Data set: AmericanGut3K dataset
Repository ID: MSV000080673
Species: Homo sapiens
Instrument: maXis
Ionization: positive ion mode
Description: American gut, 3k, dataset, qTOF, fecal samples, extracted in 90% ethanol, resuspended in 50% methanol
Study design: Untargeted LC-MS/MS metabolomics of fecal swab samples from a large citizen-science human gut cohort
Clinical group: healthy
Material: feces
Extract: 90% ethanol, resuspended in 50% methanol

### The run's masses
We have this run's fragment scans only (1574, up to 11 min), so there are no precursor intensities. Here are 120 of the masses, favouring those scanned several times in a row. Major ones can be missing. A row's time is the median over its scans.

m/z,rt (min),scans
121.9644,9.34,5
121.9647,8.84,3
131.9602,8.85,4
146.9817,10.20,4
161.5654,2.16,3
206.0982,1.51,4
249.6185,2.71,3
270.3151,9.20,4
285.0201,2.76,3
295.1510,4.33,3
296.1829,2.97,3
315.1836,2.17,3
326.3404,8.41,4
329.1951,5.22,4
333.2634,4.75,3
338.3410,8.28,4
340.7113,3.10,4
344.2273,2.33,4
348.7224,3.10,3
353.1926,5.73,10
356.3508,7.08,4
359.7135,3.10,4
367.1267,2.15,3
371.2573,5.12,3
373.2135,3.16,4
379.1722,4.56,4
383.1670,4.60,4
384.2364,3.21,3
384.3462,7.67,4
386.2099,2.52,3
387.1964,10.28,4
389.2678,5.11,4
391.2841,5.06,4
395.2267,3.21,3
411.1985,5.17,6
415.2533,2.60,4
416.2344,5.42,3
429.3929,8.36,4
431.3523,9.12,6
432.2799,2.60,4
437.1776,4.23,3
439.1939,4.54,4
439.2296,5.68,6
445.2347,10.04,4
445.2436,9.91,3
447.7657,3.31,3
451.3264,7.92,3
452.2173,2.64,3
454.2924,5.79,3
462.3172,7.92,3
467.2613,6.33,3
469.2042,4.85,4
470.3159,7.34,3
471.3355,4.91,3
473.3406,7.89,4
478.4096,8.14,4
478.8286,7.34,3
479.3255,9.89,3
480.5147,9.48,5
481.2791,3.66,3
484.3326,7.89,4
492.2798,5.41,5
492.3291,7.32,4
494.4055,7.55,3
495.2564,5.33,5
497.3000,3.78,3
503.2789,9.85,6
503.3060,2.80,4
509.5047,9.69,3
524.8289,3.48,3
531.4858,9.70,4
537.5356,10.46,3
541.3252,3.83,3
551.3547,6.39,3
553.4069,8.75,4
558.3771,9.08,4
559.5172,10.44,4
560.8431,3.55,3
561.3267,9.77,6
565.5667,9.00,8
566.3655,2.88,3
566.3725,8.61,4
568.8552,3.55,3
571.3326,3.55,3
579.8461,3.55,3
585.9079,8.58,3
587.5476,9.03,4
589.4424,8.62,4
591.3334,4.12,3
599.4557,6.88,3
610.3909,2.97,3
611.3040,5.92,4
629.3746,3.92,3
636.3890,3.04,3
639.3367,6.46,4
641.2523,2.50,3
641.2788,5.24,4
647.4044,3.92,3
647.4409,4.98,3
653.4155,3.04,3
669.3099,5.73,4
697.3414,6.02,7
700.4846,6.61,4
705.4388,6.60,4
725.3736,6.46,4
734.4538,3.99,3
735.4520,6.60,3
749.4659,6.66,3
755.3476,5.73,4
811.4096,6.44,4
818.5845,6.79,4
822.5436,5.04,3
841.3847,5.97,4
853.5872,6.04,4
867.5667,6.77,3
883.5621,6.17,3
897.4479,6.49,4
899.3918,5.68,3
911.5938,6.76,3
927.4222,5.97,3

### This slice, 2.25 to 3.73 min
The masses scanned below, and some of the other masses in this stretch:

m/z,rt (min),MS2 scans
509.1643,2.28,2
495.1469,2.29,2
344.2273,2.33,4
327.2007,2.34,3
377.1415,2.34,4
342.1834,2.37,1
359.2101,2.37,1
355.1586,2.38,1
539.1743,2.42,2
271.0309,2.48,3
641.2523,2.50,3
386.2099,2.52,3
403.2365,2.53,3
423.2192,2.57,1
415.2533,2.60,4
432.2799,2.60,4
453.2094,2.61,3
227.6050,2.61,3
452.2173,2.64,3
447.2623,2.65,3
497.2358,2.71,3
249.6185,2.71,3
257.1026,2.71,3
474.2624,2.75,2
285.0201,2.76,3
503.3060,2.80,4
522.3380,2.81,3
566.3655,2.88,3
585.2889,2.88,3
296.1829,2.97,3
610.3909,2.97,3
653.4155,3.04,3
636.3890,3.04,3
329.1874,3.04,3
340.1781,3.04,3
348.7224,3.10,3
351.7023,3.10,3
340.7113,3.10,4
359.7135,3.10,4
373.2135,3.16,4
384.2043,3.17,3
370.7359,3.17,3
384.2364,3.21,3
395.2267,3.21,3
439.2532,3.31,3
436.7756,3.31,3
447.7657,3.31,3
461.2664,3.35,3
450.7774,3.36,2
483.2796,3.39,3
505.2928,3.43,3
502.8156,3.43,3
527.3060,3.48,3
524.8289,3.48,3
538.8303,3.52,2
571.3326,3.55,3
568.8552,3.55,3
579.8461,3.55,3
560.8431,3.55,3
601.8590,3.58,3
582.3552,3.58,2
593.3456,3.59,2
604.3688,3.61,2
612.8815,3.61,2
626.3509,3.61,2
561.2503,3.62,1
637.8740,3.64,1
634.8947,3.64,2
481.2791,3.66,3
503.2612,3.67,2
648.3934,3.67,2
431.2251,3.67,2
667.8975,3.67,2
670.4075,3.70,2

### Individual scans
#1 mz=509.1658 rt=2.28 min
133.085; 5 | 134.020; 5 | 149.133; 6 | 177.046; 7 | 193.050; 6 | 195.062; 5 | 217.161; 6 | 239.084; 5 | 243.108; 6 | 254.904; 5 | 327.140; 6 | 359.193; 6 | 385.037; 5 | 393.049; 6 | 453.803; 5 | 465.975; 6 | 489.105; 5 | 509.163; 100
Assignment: Best ion formula, uncertain: C22H30NaO12+. This scan alone may not settle the call.

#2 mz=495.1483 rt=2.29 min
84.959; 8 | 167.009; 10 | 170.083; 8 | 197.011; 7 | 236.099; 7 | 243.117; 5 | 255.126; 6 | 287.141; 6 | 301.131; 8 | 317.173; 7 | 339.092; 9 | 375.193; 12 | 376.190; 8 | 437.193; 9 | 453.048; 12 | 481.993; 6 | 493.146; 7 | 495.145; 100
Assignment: Best ion formula, uncertain: C19H28KN4O9+. Another ion of the same compound would help confirm this.

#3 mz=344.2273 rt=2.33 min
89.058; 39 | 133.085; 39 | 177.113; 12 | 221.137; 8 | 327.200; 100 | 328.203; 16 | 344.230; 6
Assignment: [M+NH4]+ of C14H30O8: heptaethylene glycol, OCCOCCOCCOCCOCCOCCOCCO. (p = 0.97). Class: Organooxygen compounds.
Chance of each structure for C14H30O8 [M+NH4]+: heptaethylene glycol, OCCOCCOCCOCCOCCOCCOCCO: 97%; not listed: 3%
Fragment ions: 133.085: C6H13O3+; 177.113: C8H17O4+; 327.200: C14H31O8+ (NH3 lost); 344.230: C14H34NO8+ precursor

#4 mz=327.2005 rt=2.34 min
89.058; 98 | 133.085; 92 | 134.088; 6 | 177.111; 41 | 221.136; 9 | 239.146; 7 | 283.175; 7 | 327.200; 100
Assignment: Elutes with scan 3, and together they fit one molecule, C14H30O8, as [M+NH4]+ there and [M+H]+ here. That would make the ion C14H31O8+.
Fragment ions: 133.085: C6H13O3+; 177.111: C8H17O4+; 283.175: C12H27O7+ (C2H4O lost); 327.200: C14H31O8+ precursor

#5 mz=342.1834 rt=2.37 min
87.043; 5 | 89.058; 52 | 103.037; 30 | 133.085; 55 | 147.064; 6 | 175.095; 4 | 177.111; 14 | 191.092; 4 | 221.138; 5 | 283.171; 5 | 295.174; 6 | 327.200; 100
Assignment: Likely magnesium adduct ion: MgC18H28N3S+. (p = 0.64)

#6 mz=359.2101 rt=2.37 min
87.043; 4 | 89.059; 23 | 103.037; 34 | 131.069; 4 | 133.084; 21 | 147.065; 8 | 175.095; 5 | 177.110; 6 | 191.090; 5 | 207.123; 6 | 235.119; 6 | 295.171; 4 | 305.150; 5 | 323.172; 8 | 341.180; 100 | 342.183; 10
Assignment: Likely magnesium adduct ion: MgC17H35O4S+. (p = 0.81)

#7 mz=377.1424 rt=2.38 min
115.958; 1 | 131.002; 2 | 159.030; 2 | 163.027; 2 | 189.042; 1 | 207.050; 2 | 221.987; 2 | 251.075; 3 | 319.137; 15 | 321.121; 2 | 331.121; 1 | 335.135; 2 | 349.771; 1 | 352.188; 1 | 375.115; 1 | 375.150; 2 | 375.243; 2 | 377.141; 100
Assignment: Best ion formula, uncertain: C14H26NaO10+. This scan alone may not settle the call. (p = 0.82).
Fragment ions: 207.050: C7H11O7+; 251.075: C9H15O8+; 377.141: C14H26NaO10+ precursor

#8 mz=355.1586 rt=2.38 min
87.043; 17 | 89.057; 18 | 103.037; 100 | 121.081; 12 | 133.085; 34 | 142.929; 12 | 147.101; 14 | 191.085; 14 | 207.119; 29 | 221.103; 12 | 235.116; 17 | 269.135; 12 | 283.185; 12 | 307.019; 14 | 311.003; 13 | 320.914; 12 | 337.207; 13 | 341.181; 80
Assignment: Best ion formula, uncertain: C14H27O10+. Much of the strong signal is not assigned to this ion.

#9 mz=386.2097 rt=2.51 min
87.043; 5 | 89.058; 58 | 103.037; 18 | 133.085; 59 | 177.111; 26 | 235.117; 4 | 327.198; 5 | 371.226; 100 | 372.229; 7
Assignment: Likely magnesium adduct ion: MgC13H34N2O9+. (p = 0.74)

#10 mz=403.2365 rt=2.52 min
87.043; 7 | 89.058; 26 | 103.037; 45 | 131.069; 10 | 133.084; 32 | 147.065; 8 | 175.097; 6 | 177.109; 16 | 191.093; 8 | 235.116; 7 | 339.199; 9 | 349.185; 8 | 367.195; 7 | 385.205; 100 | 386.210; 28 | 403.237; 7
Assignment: Likely magnesium adduct ion: MgC14H36N4O6Na+. (p = 0.73)

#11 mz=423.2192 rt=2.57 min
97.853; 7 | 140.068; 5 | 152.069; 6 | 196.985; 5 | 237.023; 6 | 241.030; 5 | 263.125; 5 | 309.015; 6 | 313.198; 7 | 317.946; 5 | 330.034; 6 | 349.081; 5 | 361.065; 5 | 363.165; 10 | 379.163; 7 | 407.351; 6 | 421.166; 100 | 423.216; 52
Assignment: Best ion formula, uncertain: C26H32ClN2O+. This scan alone may not settle the call. Much of the strong signal is not assigned to this ion.

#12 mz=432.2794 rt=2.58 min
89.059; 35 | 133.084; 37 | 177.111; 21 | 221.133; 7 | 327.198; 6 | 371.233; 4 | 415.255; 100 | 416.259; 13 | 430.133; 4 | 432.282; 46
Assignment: Tentatively Nonaethylene glycol, OCCOCCOCCOCCOCCOCCOCCOCCOCCO (C18H38O10, [M+NH4]+). Another ion of the same compound would help confirm this. (p = 0.55).
Fragment ions: 89.059: C4H9O2+; 177.111: C8H17O4+; 221.133: C17H17+; 415.255: C18H39O10+ (NH3 lost); 432.282: C18H42NO10+ precursor

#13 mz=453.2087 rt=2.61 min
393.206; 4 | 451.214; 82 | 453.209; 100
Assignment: Comes out with scan 12, and together they fit one molecule, C18H38O10, as [M+NH4]+ there and [M+K]+ here. So this ion is probably C18H38KO10+.

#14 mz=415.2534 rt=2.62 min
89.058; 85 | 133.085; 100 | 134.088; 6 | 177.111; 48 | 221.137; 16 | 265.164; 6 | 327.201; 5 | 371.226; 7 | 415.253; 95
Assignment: Comes out with scan 12, and the two masses fit one molecule, C18H38O10, as [M+NH4]+ there and [M+H]+ here. Nonaethylene glycol, C18H38O10, [M+H]+, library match (level 2). SMILES O(CCOCCO)CCOCCOCCOCCOCCOCCOCCO.
Fragment ions: 133.085: C6H13O3+; 177.111: C8H17O4+; 221.137: C10H21O5+; 265.164: C12H25O6+; 327.201: C14H31O8+ (C4H8O2 lost); 371.226: C16H35O9+ (C2H4O lost); 415.253: C18H39O10+ precursor

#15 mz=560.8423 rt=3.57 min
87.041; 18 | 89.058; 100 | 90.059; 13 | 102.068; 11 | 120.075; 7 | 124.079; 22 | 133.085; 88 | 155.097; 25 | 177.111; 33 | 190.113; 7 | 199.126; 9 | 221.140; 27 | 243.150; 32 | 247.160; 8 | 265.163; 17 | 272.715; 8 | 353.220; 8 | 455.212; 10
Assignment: No confident formula. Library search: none.

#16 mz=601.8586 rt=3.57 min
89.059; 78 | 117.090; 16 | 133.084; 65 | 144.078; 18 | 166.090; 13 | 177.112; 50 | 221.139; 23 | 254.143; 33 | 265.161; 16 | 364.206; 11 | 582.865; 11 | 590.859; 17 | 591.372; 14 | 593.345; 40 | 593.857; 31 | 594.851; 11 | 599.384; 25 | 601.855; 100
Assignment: Low-mass fragments fit 89.059 C4H9O2+. No confident formula. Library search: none.

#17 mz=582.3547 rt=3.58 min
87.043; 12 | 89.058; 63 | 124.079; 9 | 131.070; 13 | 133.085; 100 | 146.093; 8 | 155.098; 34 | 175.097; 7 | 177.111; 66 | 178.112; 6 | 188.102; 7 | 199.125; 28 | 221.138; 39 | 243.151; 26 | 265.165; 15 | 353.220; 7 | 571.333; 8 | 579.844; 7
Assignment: Low-mass fragments fit 131.070 C6H11O3+, 87.043 C4H7O2+. No confident formula. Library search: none.

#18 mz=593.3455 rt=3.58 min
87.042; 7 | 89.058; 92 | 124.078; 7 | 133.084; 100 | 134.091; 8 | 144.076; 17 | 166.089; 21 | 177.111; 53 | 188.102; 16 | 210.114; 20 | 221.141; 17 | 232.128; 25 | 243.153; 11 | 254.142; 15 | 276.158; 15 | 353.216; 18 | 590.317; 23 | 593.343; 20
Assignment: Low-mass fragments fit 144.076 C5H10N3O2+, 89.058 C4H9O2+. No confident formula. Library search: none.

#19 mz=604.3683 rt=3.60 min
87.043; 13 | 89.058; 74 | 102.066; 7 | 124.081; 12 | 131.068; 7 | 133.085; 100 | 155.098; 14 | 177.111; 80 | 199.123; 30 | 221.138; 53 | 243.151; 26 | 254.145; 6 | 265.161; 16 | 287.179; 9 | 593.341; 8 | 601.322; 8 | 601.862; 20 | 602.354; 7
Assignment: Best ion formula, uncertain: C30H54NO11+. This scan alone may not settle the call. (p = 0.89).
Fragment ions: 87.043: C4H7O2+; 133.085: C6H13O3+; 177.111: C8H17O4+; 221.138: C10H21O5+; 287.179: C22H23+

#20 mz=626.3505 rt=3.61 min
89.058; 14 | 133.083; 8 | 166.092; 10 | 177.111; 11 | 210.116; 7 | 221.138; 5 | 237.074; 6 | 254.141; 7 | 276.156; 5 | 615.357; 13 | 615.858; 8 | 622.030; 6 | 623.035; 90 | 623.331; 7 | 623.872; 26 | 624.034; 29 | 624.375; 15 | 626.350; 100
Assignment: Best ion formula, uncertain: C30H53NNaO11+. Another ion of the same compound would help confirm this.

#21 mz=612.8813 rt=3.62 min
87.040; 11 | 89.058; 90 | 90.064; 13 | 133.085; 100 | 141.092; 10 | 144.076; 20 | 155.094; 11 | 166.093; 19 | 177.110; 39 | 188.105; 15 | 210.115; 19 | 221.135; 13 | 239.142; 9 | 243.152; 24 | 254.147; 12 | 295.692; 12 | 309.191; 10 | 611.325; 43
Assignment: Low-mass fragments fit 144.076 C5H10N3O2+, 141.092 C8H13O2+. No confident formula. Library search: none.

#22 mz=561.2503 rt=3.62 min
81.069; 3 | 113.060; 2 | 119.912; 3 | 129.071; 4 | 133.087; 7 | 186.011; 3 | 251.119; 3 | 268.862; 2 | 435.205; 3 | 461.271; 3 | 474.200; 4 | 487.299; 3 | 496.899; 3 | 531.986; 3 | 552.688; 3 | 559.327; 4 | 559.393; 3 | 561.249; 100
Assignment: Best ion formula, uncertain: C24H42NaO13+. Another ion of the same compound would help confirm this.

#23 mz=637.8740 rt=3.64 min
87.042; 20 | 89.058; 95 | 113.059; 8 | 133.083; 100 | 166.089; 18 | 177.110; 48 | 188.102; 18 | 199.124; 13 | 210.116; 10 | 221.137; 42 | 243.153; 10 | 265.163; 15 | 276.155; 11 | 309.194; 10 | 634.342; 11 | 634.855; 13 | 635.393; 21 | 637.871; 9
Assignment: No confident formula. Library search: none.

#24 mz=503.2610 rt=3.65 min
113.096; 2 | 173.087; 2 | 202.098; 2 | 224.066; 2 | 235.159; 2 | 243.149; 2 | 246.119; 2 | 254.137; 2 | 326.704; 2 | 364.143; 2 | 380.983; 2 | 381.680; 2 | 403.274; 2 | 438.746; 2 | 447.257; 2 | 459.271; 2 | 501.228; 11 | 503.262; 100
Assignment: Best ion formula, uncertain: C26H40NaO8+. This scan alone may not settle the call.

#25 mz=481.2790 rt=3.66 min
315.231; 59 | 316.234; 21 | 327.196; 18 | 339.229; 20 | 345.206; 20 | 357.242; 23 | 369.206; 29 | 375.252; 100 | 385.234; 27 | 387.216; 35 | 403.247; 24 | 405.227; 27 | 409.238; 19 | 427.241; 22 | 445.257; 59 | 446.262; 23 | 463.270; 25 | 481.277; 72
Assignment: Ion C26H41O8+, likely [M+H]+ of C26H40O8; structure open. (p = 0.78).
Fragment ions: 315.231: C21H31O2+; 345.206: C21H29O4+; 357.242: C23H33O3+; 369.206: C23H29O4+; 375.252: C23H35O4+; 385.234: C24H33O4+; 387.216: C23H31O5+; 403.247: C24H35O5+ (C2H6O3 lost); 405.227: C23H33O6+ (C3H8O2 lost); 409.238: C26H33O4+; 445.257: C26H37O6+ (2 H2O lost); 463.270: C26H39O7+ (H2O lost); 481.277: C26H41O8+ precursor

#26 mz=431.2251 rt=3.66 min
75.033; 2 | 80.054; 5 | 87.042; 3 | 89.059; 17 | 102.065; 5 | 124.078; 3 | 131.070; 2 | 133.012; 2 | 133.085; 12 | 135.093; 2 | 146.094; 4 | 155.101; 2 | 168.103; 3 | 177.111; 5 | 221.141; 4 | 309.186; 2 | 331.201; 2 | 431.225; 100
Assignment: Ion C19H36NaO9+, likely [M+Na]+ of C19H36O9; structure open. Another ion of the same compound would help confirm this. (p = 0.85).
Fragment ions: 89.059: C4H9O2+; 131.070: C6H11O3+; 133.012: C2H6NaO5+; 133.085: C6H13O3+; 177.111: C8H17O4+; 431.225: C19H36NaO9+ precursor

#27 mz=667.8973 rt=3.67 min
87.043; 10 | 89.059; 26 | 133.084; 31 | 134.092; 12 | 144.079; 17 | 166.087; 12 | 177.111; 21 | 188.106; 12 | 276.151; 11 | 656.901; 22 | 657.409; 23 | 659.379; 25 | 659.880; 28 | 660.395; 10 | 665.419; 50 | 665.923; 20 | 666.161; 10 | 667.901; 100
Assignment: Low-mass fragments fit 166.087 C9H12NO2+, 89.059 C4H9O2+, 87.043 C4H7O2+. No confident formula. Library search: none.

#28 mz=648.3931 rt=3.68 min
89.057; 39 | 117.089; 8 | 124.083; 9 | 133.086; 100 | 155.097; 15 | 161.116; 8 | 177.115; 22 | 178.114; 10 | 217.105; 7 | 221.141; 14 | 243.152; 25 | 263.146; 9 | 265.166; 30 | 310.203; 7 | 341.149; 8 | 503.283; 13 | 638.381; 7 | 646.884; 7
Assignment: Best ion formula, uncertain: C32H58NO12+. (p = 0.77).
Fragment ions: 133.086: C6H13O3+; 161.116: C8H17O3+; 177.115: C11H15NO+•; 221.141: C13H19NO2+•; 265.166: C15H23NO3+•; 503.283: C25H43O10+

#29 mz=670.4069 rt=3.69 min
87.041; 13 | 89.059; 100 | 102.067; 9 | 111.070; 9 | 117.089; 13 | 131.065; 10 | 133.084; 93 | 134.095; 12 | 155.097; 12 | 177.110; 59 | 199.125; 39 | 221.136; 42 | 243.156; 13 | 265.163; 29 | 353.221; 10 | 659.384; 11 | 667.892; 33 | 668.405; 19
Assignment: Low-mass fragments fit 89.059 C4H9O2+. No confident formula. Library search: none.

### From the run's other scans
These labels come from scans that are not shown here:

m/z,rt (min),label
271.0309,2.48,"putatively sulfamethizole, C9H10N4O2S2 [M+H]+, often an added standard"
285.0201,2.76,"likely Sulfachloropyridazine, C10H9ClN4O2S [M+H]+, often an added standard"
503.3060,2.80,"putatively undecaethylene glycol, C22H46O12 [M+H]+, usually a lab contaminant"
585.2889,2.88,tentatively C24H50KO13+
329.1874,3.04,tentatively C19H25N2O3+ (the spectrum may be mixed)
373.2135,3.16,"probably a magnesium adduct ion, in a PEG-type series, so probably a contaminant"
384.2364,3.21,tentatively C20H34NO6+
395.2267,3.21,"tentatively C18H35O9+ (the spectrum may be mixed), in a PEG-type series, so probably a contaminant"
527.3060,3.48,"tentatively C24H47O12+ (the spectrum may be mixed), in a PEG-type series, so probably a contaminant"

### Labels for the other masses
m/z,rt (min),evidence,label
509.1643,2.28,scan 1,tentatively C22H30NaO12+
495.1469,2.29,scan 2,tentatively C19H28KN4O9+
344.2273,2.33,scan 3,"heptaethylene glycol, C14H30O8 [M+NH4]+, usually a lab contaminant"
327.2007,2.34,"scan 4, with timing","probably [M+H]+ of the molecule that gives 344.2273 (heptaethylene glycol), usually a lab contaminant"
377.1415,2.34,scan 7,tentatively C14H26NaO10+
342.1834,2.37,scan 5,"probably a magnesium adduct ion, in a PEG-type series, so probably a contaminant"
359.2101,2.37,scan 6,"probably a magnesium adduct ion, in a PEG-type series, so probably a contaminant"
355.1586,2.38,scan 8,tentatively C14H27O10+ (the spectrum may be mixed)
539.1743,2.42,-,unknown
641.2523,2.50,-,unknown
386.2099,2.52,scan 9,"probably a magnesium adduct ion, in a PEG-type series, so probably a contaminant"
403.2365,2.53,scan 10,"probably a magnesium adduct ion, in a PEG-type series, so probably a contaminant"
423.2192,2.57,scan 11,tentatively C26H32ClN2O+ (the spectrum may be mixed)
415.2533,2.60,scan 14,"putatively Nonaethylene glycol, C18H38O10 [M+H]+, usually a lab contaminant"
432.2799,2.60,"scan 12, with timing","probably [M+NH4]+ of the molecule that gives 415.2533 (putatively Nonaethylene glycol), usually a lab contaminant"
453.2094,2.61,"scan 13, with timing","probably [M+K]+ of the molecule that gives 415.2533 (putatively Nonaethylene glycol), usually a lab contaminant"
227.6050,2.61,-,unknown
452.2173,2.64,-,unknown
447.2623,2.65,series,"likely an ethoxylated polymer, in a series with steps of C2H4O"
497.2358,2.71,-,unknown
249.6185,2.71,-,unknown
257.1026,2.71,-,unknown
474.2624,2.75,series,"likely an ethoxylated polymer, in a series with steps of C2H4O"
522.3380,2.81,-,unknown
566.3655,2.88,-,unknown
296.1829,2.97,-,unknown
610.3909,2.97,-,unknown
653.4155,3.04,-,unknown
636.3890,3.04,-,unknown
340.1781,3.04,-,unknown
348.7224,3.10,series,"likely an ethoxylated polymer, in a series with steps of C2H4O"
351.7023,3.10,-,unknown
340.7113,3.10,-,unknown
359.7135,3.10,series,"likely an ethoxylated polymer, in a series with steps of C2H4O"
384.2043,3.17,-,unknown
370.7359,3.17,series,"likely an ethoxylated polymer, in a series with steps of C2H4O"
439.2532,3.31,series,"likely an ethoxylated polymer, in a series with steps of C2H4O"
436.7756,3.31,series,"likely an ethoxylated polymer, in a series with steps of C2H4O"
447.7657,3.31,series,"likely an ethoxylated polymer, in a series with steps of C2H4O"
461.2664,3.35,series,"likely an ethoxylated polymer, in a series with steps of C2H4O"
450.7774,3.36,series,"likely an ethoxylated polymer, in a series with steps of C2H4O"
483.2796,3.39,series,"likely an ethoxylated polymer, in a series with steps of C2H4O"
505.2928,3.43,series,"likely an ethoxylated polymer, in a series with steps of C2H4O"
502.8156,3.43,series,"likely an ethoxylated polymer, in a series with steps of C2H4O"
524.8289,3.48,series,"likely an ethoxylated polymer, in a series with steps of C2H4O"
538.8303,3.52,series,"likely an ethoxylated polymer, in a series with steps of C2H4O"
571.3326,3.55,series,"likely an ethoxylated polymer, in a series with steps of C2H4O"
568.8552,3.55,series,"likely an ethoxylated polymer, in a series with steps of C2H4O"
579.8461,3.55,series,"likely an ethoxylated polymer, in a series with steps of C2H4O"
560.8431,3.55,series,"likely an ethoxylated polymer, in a series with steps of C2H4O"
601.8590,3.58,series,"likely an ethoxylated polymer, in a series with steps of C2H4O"
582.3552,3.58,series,"likely an ethoxylated polymer, in a series with steps of C2H4O"
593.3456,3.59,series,"likely an ethoxylated polymer, in a series with steps of C2H4O"
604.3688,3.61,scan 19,"tentatively C30H54NO11+, in a PEG-type series, so probably a contaminant"
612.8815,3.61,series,"likely an ethoxylated polymer, in a series with steps of C2H4O"
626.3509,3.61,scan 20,tentatively C30H53NNaO11+
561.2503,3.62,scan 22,tentatively C24H42NaO13+
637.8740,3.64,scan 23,unknown
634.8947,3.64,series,"likely an ethoxylated polymer, in a series with steps of C2H4O"
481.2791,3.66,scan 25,probably C26H40O8 [M+H]+
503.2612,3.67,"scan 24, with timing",probably [M+Na]+ of the molecule that gives 481.2791 (C26H40O8)
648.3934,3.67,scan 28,"tentatively C32H58NO12+, in a PEG-type series, so probably a contaminant"
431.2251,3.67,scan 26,probably C19H36O9 [M+Na]+
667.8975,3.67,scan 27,unknown
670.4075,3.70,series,"likely an ethoxylated polymer, in a series with steps of C2H4O"

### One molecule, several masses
- At 2.33 min, 2 masses probably come from one molecule, heptaethylene glycol (C14H30O8), usually a lab contaminant: 344.2273 [M+NH4]+ and 327.2007 [M+H]+.
- At 2.60 min, 3 masses probably come from one molecule, putatively Nonaethylene glycol (C18H38O10), usually a lab contaminant: 415.2533 [M+H]+, 432.2799 [M+NH4]+ and 453.2094 [M+K]+.
- At 3.66 min, 2 masses probably come from one molecule, C26H40O8: 481.2791 [M+H]+ and 503.2612 [M+Na]+.